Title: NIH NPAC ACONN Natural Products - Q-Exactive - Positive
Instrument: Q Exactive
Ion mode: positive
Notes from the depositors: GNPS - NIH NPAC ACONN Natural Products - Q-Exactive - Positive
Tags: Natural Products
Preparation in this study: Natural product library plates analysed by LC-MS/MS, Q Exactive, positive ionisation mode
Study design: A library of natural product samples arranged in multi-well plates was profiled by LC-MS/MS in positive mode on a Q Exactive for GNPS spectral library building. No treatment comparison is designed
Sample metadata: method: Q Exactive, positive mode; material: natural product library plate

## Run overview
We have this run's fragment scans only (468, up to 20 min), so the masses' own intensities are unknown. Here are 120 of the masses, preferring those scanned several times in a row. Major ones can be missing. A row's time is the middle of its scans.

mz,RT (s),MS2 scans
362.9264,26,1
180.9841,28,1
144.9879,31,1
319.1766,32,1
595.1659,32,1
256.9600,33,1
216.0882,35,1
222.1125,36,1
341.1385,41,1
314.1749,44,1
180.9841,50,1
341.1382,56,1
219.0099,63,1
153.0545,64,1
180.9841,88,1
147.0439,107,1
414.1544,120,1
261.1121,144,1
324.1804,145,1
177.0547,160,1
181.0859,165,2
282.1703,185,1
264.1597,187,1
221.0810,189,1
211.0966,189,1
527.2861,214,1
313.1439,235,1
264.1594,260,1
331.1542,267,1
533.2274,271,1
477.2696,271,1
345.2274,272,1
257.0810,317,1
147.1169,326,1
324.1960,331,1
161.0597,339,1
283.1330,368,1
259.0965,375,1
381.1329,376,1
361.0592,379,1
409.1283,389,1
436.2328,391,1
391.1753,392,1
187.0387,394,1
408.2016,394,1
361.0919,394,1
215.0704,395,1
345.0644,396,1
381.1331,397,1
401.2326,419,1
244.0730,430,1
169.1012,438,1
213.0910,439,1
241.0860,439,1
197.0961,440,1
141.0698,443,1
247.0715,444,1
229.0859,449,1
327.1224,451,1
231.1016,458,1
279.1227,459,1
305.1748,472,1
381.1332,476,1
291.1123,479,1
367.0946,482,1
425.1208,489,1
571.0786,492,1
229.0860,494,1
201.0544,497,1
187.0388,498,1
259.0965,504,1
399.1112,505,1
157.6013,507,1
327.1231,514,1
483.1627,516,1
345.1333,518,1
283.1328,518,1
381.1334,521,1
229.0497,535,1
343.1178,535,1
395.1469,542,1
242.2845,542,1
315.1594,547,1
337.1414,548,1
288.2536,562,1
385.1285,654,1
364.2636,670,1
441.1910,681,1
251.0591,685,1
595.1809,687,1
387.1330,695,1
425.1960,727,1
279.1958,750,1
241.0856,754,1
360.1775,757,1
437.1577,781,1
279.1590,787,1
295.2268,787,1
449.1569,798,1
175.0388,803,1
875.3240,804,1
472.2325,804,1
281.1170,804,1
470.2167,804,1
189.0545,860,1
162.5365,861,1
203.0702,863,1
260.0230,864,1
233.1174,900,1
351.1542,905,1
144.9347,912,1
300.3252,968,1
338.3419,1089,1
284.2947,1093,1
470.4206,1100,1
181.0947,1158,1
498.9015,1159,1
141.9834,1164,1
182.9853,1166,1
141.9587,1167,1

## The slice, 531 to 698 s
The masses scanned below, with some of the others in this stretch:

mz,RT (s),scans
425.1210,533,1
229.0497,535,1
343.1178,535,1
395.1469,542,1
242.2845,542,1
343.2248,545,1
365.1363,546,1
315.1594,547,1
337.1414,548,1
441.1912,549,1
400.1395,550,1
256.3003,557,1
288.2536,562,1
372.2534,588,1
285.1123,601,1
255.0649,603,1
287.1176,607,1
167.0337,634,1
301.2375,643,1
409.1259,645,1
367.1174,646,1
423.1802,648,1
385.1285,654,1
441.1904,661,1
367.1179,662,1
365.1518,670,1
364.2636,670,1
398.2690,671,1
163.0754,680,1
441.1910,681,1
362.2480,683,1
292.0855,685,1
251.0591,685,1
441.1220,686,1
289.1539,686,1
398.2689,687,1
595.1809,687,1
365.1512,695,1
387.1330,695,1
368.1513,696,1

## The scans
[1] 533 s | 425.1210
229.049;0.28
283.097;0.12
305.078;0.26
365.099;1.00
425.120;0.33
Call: Likely formula C21H22O8 ([M+Na]+, ion C21H22NaO8+). Likely class: Coumarins and derivatives.
Peak formulas, by exact mass: 425.120 = C21H22NaO8+ (precursor); 365.099 = C19H18NaO6+ loss of C2H4O2; 305.078 = C17H14NaO4+; 283.097 = C17H15O4+; 229.049 = C13H9O4+
Candidates for C21H22O8 [M+Na]+, with the chance of each: COc1c2ccoc2cc2oc(=O)c(CC(OC(C)=O)C(C)(C)OC(C)=O)cc12 0.45; other 0.55

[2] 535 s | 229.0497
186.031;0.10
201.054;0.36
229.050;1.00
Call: Ion formula C13H9O4+; adduct and structure open.
Peak formulas, by exact mass: 229.050 = C13H9O4+ (precursor); 201.054 = C12H9O3+ loss of CO; 186.031 = C11H6O3+•

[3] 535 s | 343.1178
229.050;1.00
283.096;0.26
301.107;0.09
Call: Ion formula C19H19O6+; adduct and structure open. Likely class: Coumarins and derivatives.
Peak formulas, by exact mass: 301.107 = C17H17O5+ loss of C2H2O; 283.096 = C17H15O4+ loss of C2H4O2; 229.050 = C13H9O4+
Candidates for C19H18O6 [M+H]+, with the chance of each: C=C(C)C(Cc1c2occc2c(OC)c2ccc(=O)oc12)OC(C)=O 0.10; COc1c2ccoc2c(CC=C(C)COC(C)=O)c2oc(=O)ccc12 (in silico) 0.04; other 0.86

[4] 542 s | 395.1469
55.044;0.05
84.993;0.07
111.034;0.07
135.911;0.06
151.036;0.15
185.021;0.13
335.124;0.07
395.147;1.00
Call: Best ion formula, uncertain: C21H24NaO6+.
Peak formulas, by exact mass: 395.147 = C21H24NaO6+ (precursor); 185.021 = C9H6NaO3+; 151.036 = C6H8NaO3+; 84.993 = C3HO3+

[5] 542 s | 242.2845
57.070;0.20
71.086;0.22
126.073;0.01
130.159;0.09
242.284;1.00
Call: Ion formula C16H36N+; adduct and structure open. Likely class: Organonitrogen compounds.
Peak formulas, by exact mass: 242.284 = C16H36N+ (precursor); 130.159 = C8H20N+; 71.086 = C5H11+; 57.070 = C4H9+

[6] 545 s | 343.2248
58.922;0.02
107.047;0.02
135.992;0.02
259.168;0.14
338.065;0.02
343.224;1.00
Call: Best ion formula, uncertain: C20H32NaO3+.

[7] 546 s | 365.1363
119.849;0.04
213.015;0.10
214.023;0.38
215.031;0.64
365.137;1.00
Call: Likely formula C20H22O5 ([M+Na]+, ion C20H22NaO5+).
Peak formulas, by exact mass: 365.137 = C20H22NaO5+ (precursor); 215.031 = C10H8NaO4+; 214.023 = C10H7NaO4+•; 213.015 = C10H6NaO4+
Candidates for C20H22O5 [M+Na]+, with the chance of each: COc1cc2ccc(=O)oc2cc1OCC=C(C)CCC=C(C)C=O 0.33; COc1cc2ccc(=O)oc2cc1OC(=O)C=C(C)CCC=C(C)C 0.07; C=C(C)C(=O)CCC(C)=CCOc1ccc2ccc(=O)oc2c1OC 0.06; C=C(C)C=CC(O)C(C)=CCOc1ccc2ccc(=O)oc2c1OC (in silico) 0.03; other 0.51

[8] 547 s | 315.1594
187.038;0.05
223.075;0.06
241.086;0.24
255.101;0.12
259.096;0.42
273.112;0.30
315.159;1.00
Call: Level 2: 6-(1,1-dimethylallyl)-2-(1-hydroxy-1-methylethyl)-2,3-dihydro-7h-furo[3,2-g]chromen-7-one | C19H22O4 | [M+H]+ | C=CC(C)(C)c1cc2cc3c(cc2oc1=O)OC(C(C)(C)O)C3. Compound class: Phenylpropanoids and polyketides > Coumarins and derivatives.
Peak formulas, by exact mass: 315.159 = C19H23O4+ (precursor); 273.112 = C16H17O4+ loss of C3H6; 259.096 = C15H15O4+ loss of C4H8; 255.101 = C16H15O3+ (*C1Cc2cc3cc(C(C)(C)C=C)c(=O)oc3cc2O1); 241.086 = C15H13O3+ loss of C4H10O

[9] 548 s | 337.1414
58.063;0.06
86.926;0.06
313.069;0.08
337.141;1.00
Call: Comes out with scan 8, and together they fit one molecule, C19H22O4, as [M+H]+ there and [M+Na]+ here. So this ion is probably C19H22NaO4+.

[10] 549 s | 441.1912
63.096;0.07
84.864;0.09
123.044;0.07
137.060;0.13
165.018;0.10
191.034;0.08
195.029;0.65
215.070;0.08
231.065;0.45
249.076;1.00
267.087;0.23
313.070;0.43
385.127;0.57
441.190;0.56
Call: Likely formula C25H28O7 ([M+H]+, ion C25H29O7+). Likely class: Flavonoids.
Peak formulas, by exact mass: 441.190 = C25H29O7+ (precursor); 385.127 = C21H21O7+ loss of C4H8; 313.070 = C17H13O6+; 267.087 = C13H15O6+; 249.076 = C13H13O5+; 231.065 = C13H11O4+; 215.070 = C13H11O3+; 195.029 = C9H7O5+; 191.034 = C10H7O4+; 165.018 = C8H5O4+; 137.060 = C8H9O2+; 123.044 = C7H7O2+

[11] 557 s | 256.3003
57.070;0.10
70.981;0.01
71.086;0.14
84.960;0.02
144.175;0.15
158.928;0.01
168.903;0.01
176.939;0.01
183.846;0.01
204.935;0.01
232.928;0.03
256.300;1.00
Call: Ion formula C17H38N+; adduct and structure open. Likely class: Organonitrogen compounds.
Peak formulas, by exact mass: 256.300 = C17H38N+ (precursor); 144.175 = C9H22N+; 71.086 = C5H11+; 57.070 = C4H9+

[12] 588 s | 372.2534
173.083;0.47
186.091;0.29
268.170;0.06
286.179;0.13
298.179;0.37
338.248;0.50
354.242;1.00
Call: Likely formula C23H33NO3 ([M+H]+, ion C23H34NO3+). Likely class: Quinolines and derivatives.
Peak formulas, by exact mass: 354.242 = C23H32NO2+ loss of H2O; 298.179 = C19H24NO2+ loss of C4H10O; 286.179 = C18H24NO2+ loss of C5H10O; 268.170 = C18H22NO+; 186.091 = C12H12NO+; 173.083 = C11H11NO+•

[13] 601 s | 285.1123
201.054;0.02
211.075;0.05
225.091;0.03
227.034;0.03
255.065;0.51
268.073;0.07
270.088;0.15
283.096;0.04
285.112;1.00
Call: Likely formula C17H16O4 ([M+H]+, ion C17H17O4+). Likely class: Coumarins and derivatives.
Peak formulas, by exact mass: 285.112 = C17H17O4+ (precursor); 270.088 = C16H14O4+•; 255.065 = C15H11O4+ loss of C2H6; 227.034 = C13H7O4+ loss of C4H10; 225.091 = C15H13O2+ loss of C2H4O2; 211.075 = C14H11O2+ loss of C3H6O2; 201.054 = C12H9O3+ loss of C5H8O

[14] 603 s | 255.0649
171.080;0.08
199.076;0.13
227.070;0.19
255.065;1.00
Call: Likely formula C15H10O4 ([M+H]+, ion C15H11O4+).
Peak formulas, by exact mass: 255.065 = C15H11O4+ (precursor); 227.070 = C14H11O3+ loss of CO; 199.076 = C13H11O2+ loss of C2O2; 171.080 = C12H11O+ loss of C3O3
Candidates for C15H10O4 [M+H]+, with the chance of each: Daidzein, O=c1c(-c2ccc(O)cc2)coc2cc(O)ccc12 0.38; O=c1ccc2c(O)c(-c3ccc(O)cc3)coc-2c1 0.03; other 0.59

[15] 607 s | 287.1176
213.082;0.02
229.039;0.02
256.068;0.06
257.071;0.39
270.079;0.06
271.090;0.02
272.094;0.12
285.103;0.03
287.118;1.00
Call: Likely formula C19H14N2O ([M+H]+, ion C19H15N2O+).
Peak formulas, by exact mass: 287.118 = C19H15N2O+ (precursor); 272.094 = C18H12N2O+•; 257.071 = C17H9N2O+ loss of C2H6

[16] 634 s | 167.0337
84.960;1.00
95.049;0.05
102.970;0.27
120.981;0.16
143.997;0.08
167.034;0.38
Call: Probably not a sample metabolite as such: calcium adduct ion, CaC3H10N3ONa+.

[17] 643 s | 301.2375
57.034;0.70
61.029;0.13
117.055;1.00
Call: Likely formula C17H32O4 ([M+H]+, ion C17H33O4+).
Peak formulas, by exact mass: 117.055 = C5H9O3+; 61.029 = C2H5O2+; 57.034 = C3H5O+
Candidates for C17H32O4 [M+H]+, with the chance of each: CCCCCCCCCCCC1OCC2OCC(O)C2O1 0.12; CCCCCCCCCCCC1OCC(COC(C)=O)O1 (in silico) 0.04; other 0.84

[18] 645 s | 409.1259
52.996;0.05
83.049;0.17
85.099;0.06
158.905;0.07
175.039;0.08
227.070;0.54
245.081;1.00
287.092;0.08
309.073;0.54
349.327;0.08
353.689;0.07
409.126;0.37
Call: Neutral formula C21H22O7 ([M+Na]+); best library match (9-acetyloxy-8,8-dimethyl-2-oxo-9,10-dihydropyrano[2,3-f]chromen-10-yl) (Z)-2-methylbut-2-enoate, SMILES C(C)=C(C)C(=O)OC1c2c(ccc3ccc(=O)oc23)OC(C)(C)C1OC(C)=O. Compound class: Phenylpropanoids and polyketides / Coumarins and derivatives.
Peak formulas, by exact mass: 409.126 = C21H22NaO7+ (precursor); 309.073 = C16H14NaO5+; 287.092 = C16H15O5+ (*C1c2c(ccc3ccc(=O)oc23)OC(C)(C)C1OC(C)=O); 245.081 = C14H13O4+; 227.070 = C14H11O3+; 175.039 = C10H7O3+

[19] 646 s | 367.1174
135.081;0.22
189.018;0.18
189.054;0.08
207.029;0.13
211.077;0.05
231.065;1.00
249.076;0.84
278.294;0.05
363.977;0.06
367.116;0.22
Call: Ion formula C21H19O6+; adduct and structure open.
Peak formulas, by exact mass: 367.116 = C21H19O6+ (precursor); 249.076 = C13H13O5+; 231.065 = C13H11O4+; 207.029 = C10H7O5+; 189.054 = C11H9O3+; 135.081 = C9H11O+

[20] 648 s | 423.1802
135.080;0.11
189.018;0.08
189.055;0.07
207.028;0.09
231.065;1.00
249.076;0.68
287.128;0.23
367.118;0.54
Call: Ion formula C25H27O6+; adduct and structure open.
Peak formulas, by exact mass: 367.118 = C21H19O6+ loss of C4H8; 287.128 = C17H19O4+; 249.076 = C13H13O5+; 231.065 = C13H11O4+; 207.028 = C10H7O5+; 189.055 = C11H9O3+; 135.080 = C9H11O+

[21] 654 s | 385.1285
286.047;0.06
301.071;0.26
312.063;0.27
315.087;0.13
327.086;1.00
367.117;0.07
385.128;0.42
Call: [M+H]+ of C21H20O7; probably COc1c2c(c(O)c3c(=O)c4c(OC)cccc4oc13)C1CCCC(C)(O2)O1 or a near isomer. Likely class: Benzopyrans.
Peak formulas, by exact mass: 385.128 = C21H21O7+ (precursor); 367.117 = C21H19O6+ loss of H2O; 327.086 = C18H15O6+ loss of C3H6O; 315.087 = C17H15O6+ loss of C4H6O; 312.063 = C17H12O6+•; 301.071 = C16H13O6+ loss of C5H8O
Candidates for C21H20O7 [M+H]+, with the chance of each: COc1c2c(c(O)c3c(=O)c4c(OC)cccc4oc13)C1CCCC(C)(O2)O1 0.16; COc1ccc2oc3cc4c(c(O)c3c(=O)c2c1OC)C1CCCC(C)(O4)O1 (in silico) 0.04; other 0.80

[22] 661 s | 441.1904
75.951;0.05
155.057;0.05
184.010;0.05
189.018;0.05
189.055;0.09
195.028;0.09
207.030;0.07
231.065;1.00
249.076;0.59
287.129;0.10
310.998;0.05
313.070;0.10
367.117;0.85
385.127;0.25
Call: Ion formula C25H29O7+; adduct and structure open. Likely class: Flavonoids.
Peak formulas, by exact mass: 385.127 = C21H21O7+ loss of C4H8; 367.117 = C21H19O6+ loss of C4H10O; 313.070 = C17H13O6+; 249.076 = C13H13O5+; 231.065 = C13H11O4+; 207.030 = C10H7O5+; 195.028 = C9H7O5+; 189.055 = C11H9O3+

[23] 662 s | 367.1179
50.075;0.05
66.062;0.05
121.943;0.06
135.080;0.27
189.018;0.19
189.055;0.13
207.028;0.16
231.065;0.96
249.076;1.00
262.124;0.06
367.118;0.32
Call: Ion formula C21H19O6+; adduct and structure open.
Peak formulas, by exact mass: 367.118 = C21H19O6+ (precursor); 249.076 = C13H13O5+; 231.065 = C13H11O4+; 207.028 = C10H7O5+; 189.055 = C11H9O3+; 135.080 = C9H11O+

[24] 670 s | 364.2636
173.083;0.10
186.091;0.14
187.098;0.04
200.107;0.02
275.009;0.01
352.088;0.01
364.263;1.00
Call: Ion formula C25H34NO+; adduct and structure open. Likely class: Quinolines and derivatives.
Peak formulas, by exact mass: 364.263 = C25H34NO+ (precursor); 200.107 = C13H14NO+; 187.098 = C12H13NO+•; 186.091 = C12H12NO+; 173.083 = C11H11NO+•

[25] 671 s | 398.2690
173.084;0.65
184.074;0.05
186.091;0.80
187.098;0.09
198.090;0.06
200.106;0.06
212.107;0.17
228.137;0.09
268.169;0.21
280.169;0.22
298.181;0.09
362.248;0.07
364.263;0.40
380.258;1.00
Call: Likely formula C25H35NO3 ([M+H]+, ion C25H36NO3+). Likely class: Quinolines and derivatives.
Peak formulas, by exact mass: 380.258 = C25H34NO2+ loss of H2O; 362.248 = C25H32NO+ loss of 2 H2O; 280.169 = C19H22NO+; 268.169 = C18H22NO+; 228.137 = C15H18NO+; 212.107 = C14H14NO+; 200.106 = C13H14NO+; 186.091 = C12H12NO+; 173.084 = C11H11NO+•
Candidates for C25H35NO3 [M+H]+, with the chance of each: CCCCCC=CC=CC(CCCCCc1cc(=O)c2ccccc2n1C)OO (in silico) 0.08; CCCCCC1OC1C=CC(O)CCCCCc1cc(=O)c2ccccc2n1C (in silico) 0.04; other 0.88

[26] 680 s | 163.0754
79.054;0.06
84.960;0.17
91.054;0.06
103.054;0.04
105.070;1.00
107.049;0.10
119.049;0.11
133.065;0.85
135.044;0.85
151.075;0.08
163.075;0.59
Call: Ion formula C10H11O2+; adduct and structure open. Likely class: Benzodioxoles.
Peak formulas, by exact mass: 163.075 = C10H11O2+ (precursor); 135.044 = C8H7O2+ loss of C2H4; 133.065 = C9H9O+ loss of CH2O; 119.049 = C8H7O+ loss of C2H4O; 107.049 = C7H7O+ loss of C3H4O; 105.070 = C8H9+ loss of C2H2O2; 103.054 = C8H7+ loss of C2H4O2; 91.054 = C7H7+ loss of C3H4O2; 79.054 = C6H7+ loss of C4H4O2

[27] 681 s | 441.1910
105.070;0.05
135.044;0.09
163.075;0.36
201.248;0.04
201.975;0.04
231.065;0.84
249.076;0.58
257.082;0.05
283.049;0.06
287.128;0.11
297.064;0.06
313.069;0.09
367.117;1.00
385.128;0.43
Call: Ion formula C25H29O7+; adduct and structure open. Likely class: Flavonoids.
Peak formulas, by exact mass: 385.128 = C21H21O7+ loss of C4H8; 367.117 = C21H19O6+ loss of C4H10O; 313.069 = C17H13O6+; 287.128 = C17H19O4+; 257.082 = C15H13O4+; 249.076 = C13H13O5+; 231.065 = C13H11O4+; 163.075 = C10H11O2+; 135.044 = C8H7O2+; 105.070 = C8H9+

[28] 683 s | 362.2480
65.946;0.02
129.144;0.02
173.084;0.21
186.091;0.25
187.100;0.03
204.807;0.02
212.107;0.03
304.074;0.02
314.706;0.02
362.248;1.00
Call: Best ion formula, uncertain: C25H32NO+. Likely class: Quinolines and derivatives.
Peak formulas, by exact mass: 362.248 = C25H32NO+ (precursor); 212.107 = C14H14NO+; 187.100 = C12H13NO+•; 186.091 = C12H12NO+; 173.084 = C11H11NO+•

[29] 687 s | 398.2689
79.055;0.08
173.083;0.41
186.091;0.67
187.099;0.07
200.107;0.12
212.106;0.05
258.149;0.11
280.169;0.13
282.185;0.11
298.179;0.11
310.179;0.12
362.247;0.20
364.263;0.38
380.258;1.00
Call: Likely formula C25H35NO3 ([M+H]+, ion C25H36NO3+). Likely class: Quinolines and derivatives.
Peak formulas, by exact mass: 380.258 = C25H34NO2+ loss of H2O; 362.247 = C25H32NO+ loss of 2 H2O; 310.179 = C20H24NO2+ loss of C5H12O; 298.179 = C19H24NO2+; 282.185 = C19H24NO+; 280.169 = C19H22NO+; 258.149 = C16H20NO2+; 212.106 = C14H14NO+; 200.107 = C13H14NO+; 186.091 = C12H12NO+; 173.083 = C11H11NO+•; 79.055 = C6H7+
Candidates for C25H35NO3 [M+H]+, with the chance of each: CCCCCC=CC=CC(CCCCCc1cc(=O)c2ccccc2n1C)OO (in silico) 0.08; CCCCCC1OC1C=CC(O)CCCCCc1cc(=O)c2ccccc2n1C (in silico) 0.04; other 0.88

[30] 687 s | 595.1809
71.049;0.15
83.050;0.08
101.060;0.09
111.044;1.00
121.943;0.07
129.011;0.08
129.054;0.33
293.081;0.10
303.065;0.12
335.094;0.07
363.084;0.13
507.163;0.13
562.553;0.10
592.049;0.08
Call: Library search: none. No formula scored well. By mass alone: 129.054 C6H9O3+, 111.044 C6H7O2+, 101.060 C5H9O2+, 83.050 C5H7O+, 71.049 C4H7O+.

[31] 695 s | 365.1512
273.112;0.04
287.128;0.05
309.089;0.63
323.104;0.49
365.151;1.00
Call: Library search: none. Formula candidates: C19H26O5P+ 0.60. Top candidate: [M+H]+ of C19H25O5P. If C19H26O5P+: fragment formulas: 323.104 C16H20O5P+, 309.089 C15H18O5P+. Neutral losses: C3H6 to 323.104, C4H8 to 309.089.

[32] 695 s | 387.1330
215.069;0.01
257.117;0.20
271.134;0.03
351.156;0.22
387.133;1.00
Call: Best ion formula, uncertain: C20H25ClNaO4+.
Peak formulas, by exact mass: 387.133 = C20H25ClNaO4+ (precursor); 351.156 = C20H24NaO4+ loss of HCl; 271.134 = C17H19O3+; 257.117 = C16H17O3+; 215.069 = C13H11O3+
Candidates for C20H25ClO4 [M+Na]+, with the chance of each: Osaterone, CC(=O)C1(O)CCC2C3C=C(Cl)C4=CC(=O)OCC4(C)C3CCC21C 0.26; other 0.74

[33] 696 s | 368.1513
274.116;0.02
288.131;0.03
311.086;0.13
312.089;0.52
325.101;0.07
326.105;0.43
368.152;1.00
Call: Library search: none. No formula scored well. Neutral losses: C3H6 to 326.105, C4H8 to 312.089.

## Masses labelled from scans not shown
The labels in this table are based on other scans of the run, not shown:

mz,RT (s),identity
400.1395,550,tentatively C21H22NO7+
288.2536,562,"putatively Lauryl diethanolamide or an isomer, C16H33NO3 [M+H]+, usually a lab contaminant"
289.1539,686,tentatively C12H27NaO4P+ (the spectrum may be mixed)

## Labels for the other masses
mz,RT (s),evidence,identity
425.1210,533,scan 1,probably C21H22O8 [M+Na]+
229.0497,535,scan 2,C13H9O4+
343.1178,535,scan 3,C19H19O6+
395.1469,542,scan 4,tentatively C21H24NaO6+
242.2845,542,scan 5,C16H36N+
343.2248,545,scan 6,tentatively C20H32NaO3+
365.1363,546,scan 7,probably C20H22O5 [M+Na]+
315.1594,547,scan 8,"putatively 6-(1,1-dimethylallyl)-2-(1-hydroxy-1-methylethyl)-2,3-dihydro-7h-furo[3,2-g]chromen-7-one, C19H22O4 [M+H]+"
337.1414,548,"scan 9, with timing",probably [M+Na]+ of the molecule that gives 315.1594 (C19H22O4)
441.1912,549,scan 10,probably C25H28O7 [M+H]+
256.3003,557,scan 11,C17H38N+
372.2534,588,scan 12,probably C23H33NO3 [M+H]+
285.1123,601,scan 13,probably C17H16O4 [M+H]+
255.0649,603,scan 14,probably C15H10O4 [M+H]+
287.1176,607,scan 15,probably C19H14N2O [M+H]+
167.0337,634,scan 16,probably a calcium adduct ion
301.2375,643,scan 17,probably C17H32O4 [M+H]+
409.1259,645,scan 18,"putatively (9-acetyloxy-8,8-dimethyl-2-oxo-9,10-dihydropyrano[2,3-f]chromen-10-yl) (Z)-2-methylbut-2-enoate, C21H22O7 [M+Na]+"
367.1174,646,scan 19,C21H19O6+
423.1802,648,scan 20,C25H27O6+
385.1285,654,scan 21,"likely COc1c2c(c(O)c3c(=O)c4c(OC)cccc4oc13)C1CCCC(C)(O2)O1 or an isomer, C21H20O7 [M+H]+"
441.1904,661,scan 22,C25H29O7+
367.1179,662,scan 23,C21H19O6+
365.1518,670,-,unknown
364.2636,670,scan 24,C25H34NO+
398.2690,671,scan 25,probably C25H35NO3 [M+H]+
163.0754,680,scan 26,C10H11O2+
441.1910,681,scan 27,C25H29O7+
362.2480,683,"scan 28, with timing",probably [M+H-2H2O]+ of the molecule that gives 398.2689 (C25H35NO3)
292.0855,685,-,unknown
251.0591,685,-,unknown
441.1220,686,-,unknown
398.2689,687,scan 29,probably C25H35NO3 [M+H]+
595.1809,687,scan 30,unknown
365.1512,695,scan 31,unknown
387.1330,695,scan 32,tentatively C20H25ClNaO4+
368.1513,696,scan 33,unknown

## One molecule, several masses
- At 547 s, 2 masses probably come from one molecule, putatively 6-(1,1-dimethylallyl)-2-(1-hydroxy-1-methylethyl)-2,3-dihydro-7h-furo[3,2-g]chromen-7-one (C19H22O4): 315.1594 [M+H]+ and 337.1414 [M+Na]+.
- At 687 s, 2 masses probably come from one molecule, C25H35NO3: 398.2689 [M+H]+ and 362.2480 [M+H-2H2O]+.